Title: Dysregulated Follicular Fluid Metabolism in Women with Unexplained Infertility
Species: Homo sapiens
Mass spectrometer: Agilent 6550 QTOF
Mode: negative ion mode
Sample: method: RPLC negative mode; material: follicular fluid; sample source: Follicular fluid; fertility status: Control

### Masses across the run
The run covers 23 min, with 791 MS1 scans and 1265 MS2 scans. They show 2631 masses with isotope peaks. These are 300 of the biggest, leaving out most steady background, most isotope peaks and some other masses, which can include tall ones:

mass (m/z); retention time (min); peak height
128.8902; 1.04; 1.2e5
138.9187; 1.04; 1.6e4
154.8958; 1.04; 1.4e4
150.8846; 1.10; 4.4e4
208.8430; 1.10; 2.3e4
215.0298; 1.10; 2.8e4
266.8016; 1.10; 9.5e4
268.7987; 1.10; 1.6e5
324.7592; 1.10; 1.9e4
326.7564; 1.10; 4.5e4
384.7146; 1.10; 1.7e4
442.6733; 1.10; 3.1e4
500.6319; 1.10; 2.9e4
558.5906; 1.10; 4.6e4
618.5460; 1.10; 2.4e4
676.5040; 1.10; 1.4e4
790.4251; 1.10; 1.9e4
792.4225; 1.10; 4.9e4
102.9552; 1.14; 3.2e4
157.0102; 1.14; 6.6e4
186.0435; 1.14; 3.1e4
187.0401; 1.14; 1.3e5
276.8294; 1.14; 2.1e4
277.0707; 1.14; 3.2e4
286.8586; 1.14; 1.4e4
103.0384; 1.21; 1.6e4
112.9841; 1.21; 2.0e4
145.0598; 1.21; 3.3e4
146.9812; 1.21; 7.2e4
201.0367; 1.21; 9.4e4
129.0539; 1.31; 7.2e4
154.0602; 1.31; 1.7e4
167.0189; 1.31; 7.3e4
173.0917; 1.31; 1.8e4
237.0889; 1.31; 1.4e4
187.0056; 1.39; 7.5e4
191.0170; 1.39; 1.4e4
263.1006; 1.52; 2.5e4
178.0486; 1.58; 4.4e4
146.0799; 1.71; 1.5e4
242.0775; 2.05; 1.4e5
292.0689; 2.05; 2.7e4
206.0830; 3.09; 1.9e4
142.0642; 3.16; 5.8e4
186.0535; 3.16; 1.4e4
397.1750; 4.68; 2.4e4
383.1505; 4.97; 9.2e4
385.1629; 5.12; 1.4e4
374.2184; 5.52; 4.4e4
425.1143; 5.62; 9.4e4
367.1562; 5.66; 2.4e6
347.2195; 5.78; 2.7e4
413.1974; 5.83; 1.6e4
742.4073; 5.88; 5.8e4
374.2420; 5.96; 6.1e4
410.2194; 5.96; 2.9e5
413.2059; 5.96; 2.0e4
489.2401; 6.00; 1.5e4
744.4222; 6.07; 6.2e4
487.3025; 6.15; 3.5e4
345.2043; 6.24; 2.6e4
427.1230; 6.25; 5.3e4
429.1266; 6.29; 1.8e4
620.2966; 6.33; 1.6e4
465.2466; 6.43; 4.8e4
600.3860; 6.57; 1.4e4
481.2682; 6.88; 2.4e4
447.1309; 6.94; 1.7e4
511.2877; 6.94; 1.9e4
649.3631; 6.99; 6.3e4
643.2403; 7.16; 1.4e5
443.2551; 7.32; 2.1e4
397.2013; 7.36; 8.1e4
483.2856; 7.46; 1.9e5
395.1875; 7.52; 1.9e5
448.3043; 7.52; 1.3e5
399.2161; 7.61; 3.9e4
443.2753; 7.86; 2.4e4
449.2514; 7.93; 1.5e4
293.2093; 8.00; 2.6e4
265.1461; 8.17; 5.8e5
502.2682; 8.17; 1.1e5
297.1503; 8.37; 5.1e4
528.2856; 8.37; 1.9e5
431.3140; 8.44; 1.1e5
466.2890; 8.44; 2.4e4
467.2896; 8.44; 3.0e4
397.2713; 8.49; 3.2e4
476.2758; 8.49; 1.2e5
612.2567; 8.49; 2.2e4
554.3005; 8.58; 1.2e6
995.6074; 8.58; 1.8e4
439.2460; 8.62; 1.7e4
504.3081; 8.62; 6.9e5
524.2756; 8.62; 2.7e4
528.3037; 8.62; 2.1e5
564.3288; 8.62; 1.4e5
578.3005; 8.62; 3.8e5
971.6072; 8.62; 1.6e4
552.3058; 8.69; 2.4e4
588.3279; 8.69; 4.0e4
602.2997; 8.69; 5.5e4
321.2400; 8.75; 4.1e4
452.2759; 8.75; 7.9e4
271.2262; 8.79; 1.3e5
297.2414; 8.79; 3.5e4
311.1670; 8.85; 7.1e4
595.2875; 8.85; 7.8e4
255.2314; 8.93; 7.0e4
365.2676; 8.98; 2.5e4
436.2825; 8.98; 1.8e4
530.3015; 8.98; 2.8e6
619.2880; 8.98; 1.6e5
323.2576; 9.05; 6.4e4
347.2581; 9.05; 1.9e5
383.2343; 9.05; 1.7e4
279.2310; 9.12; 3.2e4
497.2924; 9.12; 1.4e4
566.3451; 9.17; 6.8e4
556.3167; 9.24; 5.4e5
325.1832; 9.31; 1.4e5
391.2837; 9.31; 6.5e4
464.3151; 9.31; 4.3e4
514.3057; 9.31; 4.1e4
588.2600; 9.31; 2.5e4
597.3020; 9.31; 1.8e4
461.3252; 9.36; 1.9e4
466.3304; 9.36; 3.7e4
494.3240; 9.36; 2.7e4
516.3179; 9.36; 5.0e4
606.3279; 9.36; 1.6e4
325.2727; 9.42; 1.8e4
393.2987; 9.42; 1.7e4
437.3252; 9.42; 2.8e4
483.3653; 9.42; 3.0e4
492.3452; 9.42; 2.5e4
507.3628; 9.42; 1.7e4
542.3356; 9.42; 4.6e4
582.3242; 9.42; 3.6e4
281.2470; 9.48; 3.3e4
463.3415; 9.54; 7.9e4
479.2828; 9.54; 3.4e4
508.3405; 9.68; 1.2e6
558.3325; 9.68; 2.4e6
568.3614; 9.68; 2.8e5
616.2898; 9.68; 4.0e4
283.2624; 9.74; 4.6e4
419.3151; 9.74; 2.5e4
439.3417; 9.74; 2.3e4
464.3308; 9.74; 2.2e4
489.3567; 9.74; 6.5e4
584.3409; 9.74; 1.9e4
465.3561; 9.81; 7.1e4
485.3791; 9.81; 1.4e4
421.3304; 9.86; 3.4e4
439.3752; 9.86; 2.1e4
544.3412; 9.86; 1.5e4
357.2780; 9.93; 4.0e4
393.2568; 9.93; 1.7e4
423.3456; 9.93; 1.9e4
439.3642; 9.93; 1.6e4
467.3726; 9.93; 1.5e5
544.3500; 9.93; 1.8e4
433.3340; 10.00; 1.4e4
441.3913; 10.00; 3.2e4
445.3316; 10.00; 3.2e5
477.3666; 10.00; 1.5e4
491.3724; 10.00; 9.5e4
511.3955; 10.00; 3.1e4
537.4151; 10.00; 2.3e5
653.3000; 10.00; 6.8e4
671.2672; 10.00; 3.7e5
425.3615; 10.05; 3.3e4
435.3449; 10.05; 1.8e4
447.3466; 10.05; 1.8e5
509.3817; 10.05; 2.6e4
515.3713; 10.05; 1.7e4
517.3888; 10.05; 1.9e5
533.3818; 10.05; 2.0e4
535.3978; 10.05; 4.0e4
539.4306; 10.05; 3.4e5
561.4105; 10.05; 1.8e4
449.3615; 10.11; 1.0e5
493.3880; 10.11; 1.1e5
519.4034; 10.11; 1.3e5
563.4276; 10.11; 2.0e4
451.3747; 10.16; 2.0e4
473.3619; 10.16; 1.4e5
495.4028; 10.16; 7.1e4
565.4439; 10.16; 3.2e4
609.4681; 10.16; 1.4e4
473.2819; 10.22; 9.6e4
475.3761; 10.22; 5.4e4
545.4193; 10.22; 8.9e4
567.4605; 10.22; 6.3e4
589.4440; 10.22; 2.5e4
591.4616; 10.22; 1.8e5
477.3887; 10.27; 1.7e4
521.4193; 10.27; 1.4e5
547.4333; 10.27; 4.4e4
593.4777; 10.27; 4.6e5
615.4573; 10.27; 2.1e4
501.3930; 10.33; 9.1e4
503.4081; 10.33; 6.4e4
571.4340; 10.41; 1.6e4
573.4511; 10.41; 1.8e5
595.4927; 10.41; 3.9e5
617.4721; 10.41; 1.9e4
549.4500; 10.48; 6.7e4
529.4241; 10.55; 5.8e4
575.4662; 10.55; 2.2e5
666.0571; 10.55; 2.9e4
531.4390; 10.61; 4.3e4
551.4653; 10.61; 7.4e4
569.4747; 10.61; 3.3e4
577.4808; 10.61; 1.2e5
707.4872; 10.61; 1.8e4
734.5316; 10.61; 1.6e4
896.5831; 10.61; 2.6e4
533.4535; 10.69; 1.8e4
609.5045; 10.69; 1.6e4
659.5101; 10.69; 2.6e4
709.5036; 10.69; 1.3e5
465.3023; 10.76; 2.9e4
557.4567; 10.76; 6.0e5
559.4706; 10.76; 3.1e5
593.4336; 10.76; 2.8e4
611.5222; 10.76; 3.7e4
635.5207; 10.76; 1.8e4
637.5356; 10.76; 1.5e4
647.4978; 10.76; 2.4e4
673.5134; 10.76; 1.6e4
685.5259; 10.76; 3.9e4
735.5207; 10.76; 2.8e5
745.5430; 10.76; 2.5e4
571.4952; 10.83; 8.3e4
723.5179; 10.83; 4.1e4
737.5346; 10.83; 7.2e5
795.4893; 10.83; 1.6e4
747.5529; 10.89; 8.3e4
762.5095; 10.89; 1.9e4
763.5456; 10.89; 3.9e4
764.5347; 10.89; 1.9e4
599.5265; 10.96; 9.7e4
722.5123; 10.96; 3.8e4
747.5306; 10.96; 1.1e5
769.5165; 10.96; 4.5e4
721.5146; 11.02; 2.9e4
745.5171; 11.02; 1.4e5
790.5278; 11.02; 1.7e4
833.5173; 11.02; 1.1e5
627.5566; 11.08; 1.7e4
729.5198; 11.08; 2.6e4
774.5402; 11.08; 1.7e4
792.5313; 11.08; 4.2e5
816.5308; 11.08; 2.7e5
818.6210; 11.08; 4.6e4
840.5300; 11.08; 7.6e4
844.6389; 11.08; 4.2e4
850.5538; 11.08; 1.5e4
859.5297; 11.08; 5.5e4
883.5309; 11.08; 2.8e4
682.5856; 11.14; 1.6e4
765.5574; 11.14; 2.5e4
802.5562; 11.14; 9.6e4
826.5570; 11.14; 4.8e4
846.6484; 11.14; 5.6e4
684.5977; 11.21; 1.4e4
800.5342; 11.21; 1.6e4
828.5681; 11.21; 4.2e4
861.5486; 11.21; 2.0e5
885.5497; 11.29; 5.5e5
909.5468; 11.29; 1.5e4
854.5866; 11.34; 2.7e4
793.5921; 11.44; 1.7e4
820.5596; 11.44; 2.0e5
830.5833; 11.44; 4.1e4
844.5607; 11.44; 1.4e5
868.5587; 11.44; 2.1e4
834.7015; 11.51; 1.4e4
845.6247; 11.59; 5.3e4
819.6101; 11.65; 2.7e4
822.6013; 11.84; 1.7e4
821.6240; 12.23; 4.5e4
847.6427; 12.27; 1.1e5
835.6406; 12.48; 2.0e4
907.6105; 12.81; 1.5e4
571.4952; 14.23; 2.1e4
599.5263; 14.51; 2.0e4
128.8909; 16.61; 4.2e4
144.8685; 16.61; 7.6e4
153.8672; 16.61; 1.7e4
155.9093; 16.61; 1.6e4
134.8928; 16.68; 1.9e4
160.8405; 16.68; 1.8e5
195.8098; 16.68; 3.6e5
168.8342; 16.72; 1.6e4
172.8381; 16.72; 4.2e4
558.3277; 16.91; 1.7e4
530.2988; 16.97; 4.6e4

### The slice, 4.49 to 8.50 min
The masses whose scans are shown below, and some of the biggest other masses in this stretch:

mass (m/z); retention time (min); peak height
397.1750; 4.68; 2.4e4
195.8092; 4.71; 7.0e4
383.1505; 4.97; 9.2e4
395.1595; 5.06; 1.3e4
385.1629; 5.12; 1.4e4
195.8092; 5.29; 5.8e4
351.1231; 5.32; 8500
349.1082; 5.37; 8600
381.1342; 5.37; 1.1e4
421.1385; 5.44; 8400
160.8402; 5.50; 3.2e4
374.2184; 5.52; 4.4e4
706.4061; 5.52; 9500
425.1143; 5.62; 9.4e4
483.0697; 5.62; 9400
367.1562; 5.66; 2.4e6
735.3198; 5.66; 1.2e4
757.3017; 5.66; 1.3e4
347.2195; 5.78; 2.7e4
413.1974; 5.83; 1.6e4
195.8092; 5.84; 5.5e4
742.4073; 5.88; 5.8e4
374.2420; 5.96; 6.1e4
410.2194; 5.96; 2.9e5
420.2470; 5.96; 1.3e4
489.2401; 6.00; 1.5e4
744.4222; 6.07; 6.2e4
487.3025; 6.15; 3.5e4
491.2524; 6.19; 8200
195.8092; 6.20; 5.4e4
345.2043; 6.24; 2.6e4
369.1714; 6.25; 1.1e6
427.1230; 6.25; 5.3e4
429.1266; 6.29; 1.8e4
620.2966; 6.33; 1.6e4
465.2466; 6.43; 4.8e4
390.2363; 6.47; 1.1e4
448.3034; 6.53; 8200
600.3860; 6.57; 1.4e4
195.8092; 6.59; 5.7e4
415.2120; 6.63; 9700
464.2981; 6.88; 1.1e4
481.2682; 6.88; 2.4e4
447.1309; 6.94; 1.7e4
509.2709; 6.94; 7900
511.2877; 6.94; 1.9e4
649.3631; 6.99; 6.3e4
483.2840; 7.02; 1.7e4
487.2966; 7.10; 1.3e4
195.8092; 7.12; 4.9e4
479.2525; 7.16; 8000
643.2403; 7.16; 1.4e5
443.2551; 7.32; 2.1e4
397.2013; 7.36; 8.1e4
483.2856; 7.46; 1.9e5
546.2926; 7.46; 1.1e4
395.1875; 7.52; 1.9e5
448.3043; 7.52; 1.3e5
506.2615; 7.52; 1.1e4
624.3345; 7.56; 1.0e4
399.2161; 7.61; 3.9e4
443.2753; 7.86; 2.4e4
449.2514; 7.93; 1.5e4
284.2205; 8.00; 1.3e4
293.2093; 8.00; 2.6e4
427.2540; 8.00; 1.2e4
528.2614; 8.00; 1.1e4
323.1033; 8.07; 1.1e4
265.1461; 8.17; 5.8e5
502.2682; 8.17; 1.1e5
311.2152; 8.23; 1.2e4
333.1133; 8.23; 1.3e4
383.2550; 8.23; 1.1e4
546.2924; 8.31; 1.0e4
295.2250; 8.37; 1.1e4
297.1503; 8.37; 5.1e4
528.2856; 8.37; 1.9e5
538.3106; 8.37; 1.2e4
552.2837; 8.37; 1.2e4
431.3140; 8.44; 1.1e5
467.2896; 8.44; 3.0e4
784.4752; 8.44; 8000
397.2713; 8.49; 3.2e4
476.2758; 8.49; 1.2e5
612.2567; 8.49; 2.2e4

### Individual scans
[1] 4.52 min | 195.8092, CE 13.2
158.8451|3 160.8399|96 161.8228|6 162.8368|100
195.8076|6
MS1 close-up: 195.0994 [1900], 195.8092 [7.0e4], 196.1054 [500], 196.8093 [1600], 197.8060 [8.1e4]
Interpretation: Likely inorganic or metal-containing ion. Confidence 0.80.

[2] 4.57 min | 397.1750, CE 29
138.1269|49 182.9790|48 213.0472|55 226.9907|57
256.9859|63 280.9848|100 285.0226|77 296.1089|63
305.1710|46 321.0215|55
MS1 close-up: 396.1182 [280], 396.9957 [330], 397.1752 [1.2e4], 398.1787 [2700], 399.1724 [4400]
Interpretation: Fragments with one fitting formula: 138.1269 C9H16N-.

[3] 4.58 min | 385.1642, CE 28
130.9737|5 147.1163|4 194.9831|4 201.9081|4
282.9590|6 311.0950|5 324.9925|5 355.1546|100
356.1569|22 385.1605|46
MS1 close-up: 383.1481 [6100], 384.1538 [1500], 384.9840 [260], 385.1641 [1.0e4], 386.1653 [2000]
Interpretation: Precursor loses CH2O to 355.1546. Ranked ion formulas (unconfirmed): C19H29O6S-, score 0.11.

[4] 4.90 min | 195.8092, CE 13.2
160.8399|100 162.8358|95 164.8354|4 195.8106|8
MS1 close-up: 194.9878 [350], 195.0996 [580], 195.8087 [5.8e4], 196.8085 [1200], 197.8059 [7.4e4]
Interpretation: Likely inorganic or metal-containing ion. Confidence 0.80.

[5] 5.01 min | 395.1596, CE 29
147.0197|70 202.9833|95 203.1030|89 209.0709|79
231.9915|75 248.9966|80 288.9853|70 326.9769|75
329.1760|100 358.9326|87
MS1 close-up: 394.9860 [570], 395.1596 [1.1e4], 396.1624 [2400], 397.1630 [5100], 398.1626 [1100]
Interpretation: Best ion formula, uncertain: C21H28ClO5-. Much of the strong signal is not assigned to this ion.

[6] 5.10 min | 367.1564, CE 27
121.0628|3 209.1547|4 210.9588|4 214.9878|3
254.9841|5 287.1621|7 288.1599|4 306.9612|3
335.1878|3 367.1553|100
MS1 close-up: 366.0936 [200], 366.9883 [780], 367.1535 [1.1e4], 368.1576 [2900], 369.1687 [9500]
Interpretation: No confident match or formula.

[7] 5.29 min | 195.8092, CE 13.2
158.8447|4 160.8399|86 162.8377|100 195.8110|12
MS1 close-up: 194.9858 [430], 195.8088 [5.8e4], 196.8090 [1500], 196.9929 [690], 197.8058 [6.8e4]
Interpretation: Likely inorganic or metal-containing ion. Confidence 0.80.

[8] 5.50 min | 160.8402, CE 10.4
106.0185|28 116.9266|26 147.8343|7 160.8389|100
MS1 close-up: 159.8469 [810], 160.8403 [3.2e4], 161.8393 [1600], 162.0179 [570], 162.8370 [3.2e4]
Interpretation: Likely inorganic or metal-containing ion. A better scan would help confirm this. Confidence 0.78.

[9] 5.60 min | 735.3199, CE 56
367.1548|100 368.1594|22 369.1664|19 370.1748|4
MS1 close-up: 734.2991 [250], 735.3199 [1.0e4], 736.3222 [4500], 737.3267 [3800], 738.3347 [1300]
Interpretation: Possibly a dimer of the ion at 367.1548. Ranked ion formulas (unconfirmed): C39H51N4O6S2-, score 0.16.

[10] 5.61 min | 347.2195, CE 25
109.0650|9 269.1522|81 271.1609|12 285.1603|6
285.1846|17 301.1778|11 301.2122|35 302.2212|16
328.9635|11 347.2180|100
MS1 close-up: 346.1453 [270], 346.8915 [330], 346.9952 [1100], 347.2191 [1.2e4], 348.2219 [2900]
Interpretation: The ion is C21H31O4-. Confidence 1.00.
Fragment ions:
  347.2180 C21H31O4- (precursor)
  302.2212 C20H30O2-•
  301.1778 C19H25O3- loss of C2H6O
  285.1846 C19H25O2- loss of C2H6O2
  269.1522 C18H21O2-
  109.0650 C7H9O-

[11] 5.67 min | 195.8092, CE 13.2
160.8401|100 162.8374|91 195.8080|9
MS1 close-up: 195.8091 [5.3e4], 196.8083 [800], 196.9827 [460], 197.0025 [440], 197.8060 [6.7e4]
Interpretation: Likely inorganic or metal-containing ion. Confidence 0.80.

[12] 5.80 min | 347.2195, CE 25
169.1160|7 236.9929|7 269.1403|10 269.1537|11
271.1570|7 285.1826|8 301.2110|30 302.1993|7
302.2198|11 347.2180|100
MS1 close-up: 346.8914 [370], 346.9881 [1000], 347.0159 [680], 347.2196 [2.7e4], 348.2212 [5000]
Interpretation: Best ion formula, uncertain: C21H31O4-.

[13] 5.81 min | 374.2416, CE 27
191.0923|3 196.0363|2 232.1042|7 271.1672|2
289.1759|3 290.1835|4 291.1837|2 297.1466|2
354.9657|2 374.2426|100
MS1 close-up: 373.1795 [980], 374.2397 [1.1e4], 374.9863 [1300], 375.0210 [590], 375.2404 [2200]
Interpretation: Best ion formula, uncertain: C21H32N3O3-. This ion alone may not settle the call.

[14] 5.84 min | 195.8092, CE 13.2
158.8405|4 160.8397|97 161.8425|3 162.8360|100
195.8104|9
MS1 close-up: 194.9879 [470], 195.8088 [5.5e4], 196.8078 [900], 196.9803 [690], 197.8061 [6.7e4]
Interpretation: Likely inorganic or metal-containing ion. Confidence 0.80.

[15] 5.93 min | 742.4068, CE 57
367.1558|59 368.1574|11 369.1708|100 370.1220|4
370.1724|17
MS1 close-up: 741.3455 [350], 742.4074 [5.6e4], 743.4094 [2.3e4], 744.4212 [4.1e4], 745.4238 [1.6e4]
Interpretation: Ranked ion formulas (unconfirmed): C36H60N3O13-, score 0.08.

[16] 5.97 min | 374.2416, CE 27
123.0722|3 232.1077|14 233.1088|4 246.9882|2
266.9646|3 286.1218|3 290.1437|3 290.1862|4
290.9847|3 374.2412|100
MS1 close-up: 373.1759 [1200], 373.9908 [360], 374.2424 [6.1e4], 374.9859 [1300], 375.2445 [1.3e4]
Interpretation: Best ion formula, uncertain: C21H32N3O3-. This ion alone may not settle the call.

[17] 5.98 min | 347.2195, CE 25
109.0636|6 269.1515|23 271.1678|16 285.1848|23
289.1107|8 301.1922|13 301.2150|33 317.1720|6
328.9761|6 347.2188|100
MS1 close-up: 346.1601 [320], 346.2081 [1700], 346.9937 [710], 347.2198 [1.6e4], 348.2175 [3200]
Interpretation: The ion is C21H31O4-. Confidence 0.99.
Fragment ions:
  347.2188 C21H31O4- (precursor)
  317.1720 C19H25O4- loss of C2H6
  301.2150 C20H29O2- loss of CH2O2
  285.1848 C19H25O2- loss of C2H6O2
  271.1678 C18H23O2- loss of C3H8O2
  269.1515 C18H21O2-

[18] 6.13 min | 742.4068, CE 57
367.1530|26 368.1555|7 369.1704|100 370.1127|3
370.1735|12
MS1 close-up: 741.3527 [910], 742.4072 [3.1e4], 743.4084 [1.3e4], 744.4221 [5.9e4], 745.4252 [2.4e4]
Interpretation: Ranked ion formulas (unconfirmed): C36H60N3O13-, score 0.10.

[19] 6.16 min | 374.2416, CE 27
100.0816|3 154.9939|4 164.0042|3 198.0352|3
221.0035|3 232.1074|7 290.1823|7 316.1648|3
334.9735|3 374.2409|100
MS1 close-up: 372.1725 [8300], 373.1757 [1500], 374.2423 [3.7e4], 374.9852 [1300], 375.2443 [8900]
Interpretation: Best ion formula, uncertain: C21H32N3O3-. This ion alone may not settle the call.

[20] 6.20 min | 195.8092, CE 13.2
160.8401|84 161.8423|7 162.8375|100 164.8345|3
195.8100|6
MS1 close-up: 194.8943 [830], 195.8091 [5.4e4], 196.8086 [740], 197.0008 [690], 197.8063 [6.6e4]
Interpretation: Likely inorganic or metal-containing ion. Confidence 0.80.

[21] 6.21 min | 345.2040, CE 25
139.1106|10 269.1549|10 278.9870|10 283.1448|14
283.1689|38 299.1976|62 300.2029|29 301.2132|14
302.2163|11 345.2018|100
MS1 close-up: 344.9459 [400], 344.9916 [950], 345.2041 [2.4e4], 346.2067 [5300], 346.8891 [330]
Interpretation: Precursor loses CO2 to 301.2132, CH2O2 to 299.1976.

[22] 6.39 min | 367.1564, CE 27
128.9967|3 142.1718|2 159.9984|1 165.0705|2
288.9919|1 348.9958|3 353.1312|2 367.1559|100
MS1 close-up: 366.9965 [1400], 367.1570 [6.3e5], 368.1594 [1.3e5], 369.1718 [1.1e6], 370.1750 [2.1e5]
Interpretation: Best ion formula, uncertain: C19H27O5S-. A better scan would help confirm this.

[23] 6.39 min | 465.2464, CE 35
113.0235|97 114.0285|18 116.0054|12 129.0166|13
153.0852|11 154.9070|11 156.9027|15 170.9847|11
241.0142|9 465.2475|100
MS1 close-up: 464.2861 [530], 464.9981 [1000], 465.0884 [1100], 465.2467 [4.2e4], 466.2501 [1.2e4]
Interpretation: Likely formula C25H38O8 ([M-H]-, ion C25H37O8-). Confidence 0.82.
Fragment ions:
  465.2475 C25H37O8- (precursor)
  113.0235 C5H5O3-

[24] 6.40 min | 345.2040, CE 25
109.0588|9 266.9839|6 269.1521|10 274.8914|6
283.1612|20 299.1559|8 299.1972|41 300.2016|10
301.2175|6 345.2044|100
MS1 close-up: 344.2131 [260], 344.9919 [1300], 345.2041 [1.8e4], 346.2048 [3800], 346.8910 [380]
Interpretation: The ion is C21H29O4-.

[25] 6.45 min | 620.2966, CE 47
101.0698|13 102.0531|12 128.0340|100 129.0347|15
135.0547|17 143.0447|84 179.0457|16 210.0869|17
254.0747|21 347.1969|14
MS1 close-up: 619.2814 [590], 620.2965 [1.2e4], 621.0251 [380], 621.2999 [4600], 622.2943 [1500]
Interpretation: Fragments with one fitting formula: 143.0447 C5H7N2O3-, 128.0340 C5H6NO3-.

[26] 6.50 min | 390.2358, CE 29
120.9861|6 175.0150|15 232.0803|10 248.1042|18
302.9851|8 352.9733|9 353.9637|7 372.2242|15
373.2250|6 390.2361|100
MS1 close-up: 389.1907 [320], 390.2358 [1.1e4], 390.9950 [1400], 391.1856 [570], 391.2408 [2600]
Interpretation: Precursor loses H2O to 372.2242.

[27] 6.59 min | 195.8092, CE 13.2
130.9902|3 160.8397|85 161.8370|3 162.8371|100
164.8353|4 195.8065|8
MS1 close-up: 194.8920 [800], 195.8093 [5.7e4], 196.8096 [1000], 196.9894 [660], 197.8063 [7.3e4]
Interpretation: Likely inorganic or metal-containing ion. Confidence 0.80.

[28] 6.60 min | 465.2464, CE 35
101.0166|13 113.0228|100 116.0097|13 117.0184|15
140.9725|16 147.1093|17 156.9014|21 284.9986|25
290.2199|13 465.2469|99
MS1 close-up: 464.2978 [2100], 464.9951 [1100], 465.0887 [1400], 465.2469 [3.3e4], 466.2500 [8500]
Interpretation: Likely formula C25H38O8 ([M-H]-, ion C25H37O8-).

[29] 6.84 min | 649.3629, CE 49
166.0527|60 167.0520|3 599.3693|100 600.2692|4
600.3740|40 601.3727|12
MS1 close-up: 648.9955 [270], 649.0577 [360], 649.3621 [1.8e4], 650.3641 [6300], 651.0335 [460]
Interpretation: Ranked ion formulas (unconfirmed): C32H58ClN2O7S-, score 0.10.

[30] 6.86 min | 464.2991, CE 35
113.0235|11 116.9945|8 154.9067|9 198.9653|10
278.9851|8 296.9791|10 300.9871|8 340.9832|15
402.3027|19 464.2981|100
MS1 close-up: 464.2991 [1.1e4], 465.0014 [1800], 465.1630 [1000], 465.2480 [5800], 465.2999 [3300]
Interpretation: Best ion formula, uncertain: C26H42NO6-.

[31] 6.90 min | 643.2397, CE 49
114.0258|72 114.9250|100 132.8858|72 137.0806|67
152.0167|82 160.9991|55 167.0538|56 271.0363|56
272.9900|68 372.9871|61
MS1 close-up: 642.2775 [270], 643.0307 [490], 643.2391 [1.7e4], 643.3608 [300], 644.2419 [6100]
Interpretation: Best ion formula, uncertain: C33H40ClN2O9-. This ion alone may not settle the call. Confidence 0.57.
Fragment ions:
  272.9900 C9H6ClN2O6-
  167.0538 C5H11O6-
  160.9991 C6H6ClO3-
  137.0806 C5H13O4-

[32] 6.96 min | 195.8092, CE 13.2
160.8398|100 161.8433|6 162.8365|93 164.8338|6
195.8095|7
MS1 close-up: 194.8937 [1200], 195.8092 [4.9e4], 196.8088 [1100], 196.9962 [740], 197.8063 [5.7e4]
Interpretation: Likely inorganic or metal-containing ion. Confidence 0.80.

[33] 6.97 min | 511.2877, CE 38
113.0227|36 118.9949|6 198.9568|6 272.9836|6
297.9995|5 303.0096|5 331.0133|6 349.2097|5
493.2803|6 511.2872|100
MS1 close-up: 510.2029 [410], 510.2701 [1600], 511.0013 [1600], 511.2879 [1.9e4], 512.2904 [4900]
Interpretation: Fragments with one fitting formula: 113.0227 C5H5O3-.

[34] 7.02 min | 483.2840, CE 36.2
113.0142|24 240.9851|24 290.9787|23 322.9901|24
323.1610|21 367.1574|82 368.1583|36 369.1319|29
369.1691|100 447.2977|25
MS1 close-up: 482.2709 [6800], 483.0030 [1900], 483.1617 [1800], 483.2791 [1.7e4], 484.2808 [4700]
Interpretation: Best ion formula, uncertain: C28H39N2O5-. Much of the strong signal is not assigned to this ion.

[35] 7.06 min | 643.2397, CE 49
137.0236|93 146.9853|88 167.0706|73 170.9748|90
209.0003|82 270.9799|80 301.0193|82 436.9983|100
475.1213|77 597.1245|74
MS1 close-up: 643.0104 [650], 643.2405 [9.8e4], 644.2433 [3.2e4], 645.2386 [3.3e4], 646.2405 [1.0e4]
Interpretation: Best ion formula, uncertain: C33H40ClN2O9-. Confidence 0.49.
Fragment ions:
  475.1213 C23H24ClN2O7-
  301.0193 C11H10ClN2O6-
  209.0003 C10H6ClO3-
  167.0706 C9H11O3-
  137.0236 C7H5O3-

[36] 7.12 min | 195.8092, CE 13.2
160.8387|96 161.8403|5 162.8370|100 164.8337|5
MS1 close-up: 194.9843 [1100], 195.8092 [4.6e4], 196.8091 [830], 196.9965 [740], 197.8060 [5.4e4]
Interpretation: Likely inorganic or metal-containing ion. Confidence 0.80.

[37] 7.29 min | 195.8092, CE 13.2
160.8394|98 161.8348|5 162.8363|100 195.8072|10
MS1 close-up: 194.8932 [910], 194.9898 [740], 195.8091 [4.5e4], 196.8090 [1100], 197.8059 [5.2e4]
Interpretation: Likely inorganic or metal-containing ion. Confidence 0.80.

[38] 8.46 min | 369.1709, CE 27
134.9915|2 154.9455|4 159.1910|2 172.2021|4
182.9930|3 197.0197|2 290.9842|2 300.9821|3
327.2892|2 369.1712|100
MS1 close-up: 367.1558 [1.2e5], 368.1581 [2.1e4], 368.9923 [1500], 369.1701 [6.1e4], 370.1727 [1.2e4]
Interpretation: Best ion formula, uncertain: C19H29O5S-. This ion alone may not settle the call.

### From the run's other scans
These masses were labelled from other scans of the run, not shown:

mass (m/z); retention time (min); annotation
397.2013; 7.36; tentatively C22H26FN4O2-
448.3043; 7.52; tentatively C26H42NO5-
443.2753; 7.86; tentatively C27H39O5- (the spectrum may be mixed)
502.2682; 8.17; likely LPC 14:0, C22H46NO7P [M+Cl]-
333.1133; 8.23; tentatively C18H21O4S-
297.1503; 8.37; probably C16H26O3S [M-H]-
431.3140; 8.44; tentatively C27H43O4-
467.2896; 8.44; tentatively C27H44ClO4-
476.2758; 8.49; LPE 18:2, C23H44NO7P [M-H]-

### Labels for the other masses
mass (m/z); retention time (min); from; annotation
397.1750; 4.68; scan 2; unlabelled
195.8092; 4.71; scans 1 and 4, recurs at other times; probably an inorganic or metal-containing ion (perhaps background, or a peak's tail)
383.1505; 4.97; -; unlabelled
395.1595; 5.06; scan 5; tentatively C21H28ClO5- (the spectrum may be mixed)
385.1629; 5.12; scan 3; unlabelled
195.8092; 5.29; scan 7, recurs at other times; probably an inorganic or metal-containing ion (perhaps background, or a peak's tail)
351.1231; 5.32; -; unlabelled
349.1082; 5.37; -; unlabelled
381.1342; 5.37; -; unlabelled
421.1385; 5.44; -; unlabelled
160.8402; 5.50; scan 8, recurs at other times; probably an inorganic or metal-containing ion (perhaps background, or a peak's tail)
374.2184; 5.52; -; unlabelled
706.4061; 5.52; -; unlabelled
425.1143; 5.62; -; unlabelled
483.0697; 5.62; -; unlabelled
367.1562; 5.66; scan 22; tentatively C19H27O5S-, which with 735.3198 and 757.3017 fits [M-H]- of C19H28O5S
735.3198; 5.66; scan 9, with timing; probably [2M-H]- of the molecule that gives 367.1562 (tentatively C19H28O5S)
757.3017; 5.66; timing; probably [2M+Na-2H]- of the molecule that gives 367.1562 (tentatively C19H28O5S)
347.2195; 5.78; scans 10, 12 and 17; C21H31O4-
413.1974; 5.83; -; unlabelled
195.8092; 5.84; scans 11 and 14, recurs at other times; probably an inorganic or metal-containing ion (perhaps background, or a peak's tail)
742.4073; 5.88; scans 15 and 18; unlabelled
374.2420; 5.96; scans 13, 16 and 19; tentatively C21H32N3O3-, which with 420.2470 and 410.2194 fits [M-H]- of C21H33N3O3
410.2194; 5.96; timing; probably [M+Cl]- of the molecule that gives 374.2420 (tentatively C21H33N3O3)
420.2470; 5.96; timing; probably [M+HCOO]- of the molecule that gives 374.2420 (tentatively C21H33N3O3)
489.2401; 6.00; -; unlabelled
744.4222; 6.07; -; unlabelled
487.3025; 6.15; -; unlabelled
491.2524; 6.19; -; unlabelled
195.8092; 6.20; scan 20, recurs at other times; probably an inorganic or metal-containing ion (perhaps background, or a peak's tail)
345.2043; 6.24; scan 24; probably C21H29O4-
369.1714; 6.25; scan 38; tentatively C19H29O5S-
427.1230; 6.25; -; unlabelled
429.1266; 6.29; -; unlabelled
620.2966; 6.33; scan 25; unlabelled
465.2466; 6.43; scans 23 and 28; probably C25H38O8 [M-H]-
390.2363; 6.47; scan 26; unlabelled
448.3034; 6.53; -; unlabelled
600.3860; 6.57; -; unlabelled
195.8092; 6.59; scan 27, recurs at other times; probably an inorganic or metal-containing ion (perhaps background, or a peak's tail)
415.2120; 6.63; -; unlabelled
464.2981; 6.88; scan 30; tentatively C26H42NO6-
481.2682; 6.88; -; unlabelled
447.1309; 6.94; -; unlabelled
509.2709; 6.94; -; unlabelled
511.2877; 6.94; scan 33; unlabelled
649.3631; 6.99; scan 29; unlabelled
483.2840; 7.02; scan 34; tentatively C28H39N2O5- (the spectrum may be mixed)
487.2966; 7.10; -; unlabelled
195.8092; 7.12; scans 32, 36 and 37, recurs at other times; probably an inorganic or metal-containing ion (perhaps background, or a peak's tail)
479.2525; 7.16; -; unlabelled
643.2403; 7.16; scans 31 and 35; tentatively C33H40ClN2O9-
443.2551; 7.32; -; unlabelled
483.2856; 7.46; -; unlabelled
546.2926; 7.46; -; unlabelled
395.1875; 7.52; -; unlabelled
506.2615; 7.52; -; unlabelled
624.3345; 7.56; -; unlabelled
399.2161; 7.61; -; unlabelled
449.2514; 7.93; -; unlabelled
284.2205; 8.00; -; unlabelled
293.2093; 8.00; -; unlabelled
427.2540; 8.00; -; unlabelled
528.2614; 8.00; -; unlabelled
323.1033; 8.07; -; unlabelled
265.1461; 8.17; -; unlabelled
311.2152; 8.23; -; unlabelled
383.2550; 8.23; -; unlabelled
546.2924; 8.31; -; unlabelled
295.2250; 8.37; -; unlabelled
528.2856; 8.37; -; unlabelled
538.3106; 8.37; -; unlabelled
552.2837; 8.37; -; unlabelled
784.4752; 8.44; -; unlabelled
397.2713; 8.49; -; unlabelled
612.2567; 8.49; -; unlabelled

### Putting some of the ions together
- At 5.66 min, 3 masses probably come from one molecule, C19H28O5S: 367.1562 [M-H]-, 735.3198 [2M-H]- and 757.3017 [2M+Na-2H]-.
- At 5.96 min, 3 masses probably come from one molecule, C21H33N3O3: 374.2420 [M-H]-, 420.2470 [M+HCOO]- and 410.2194 [M+Cl]-.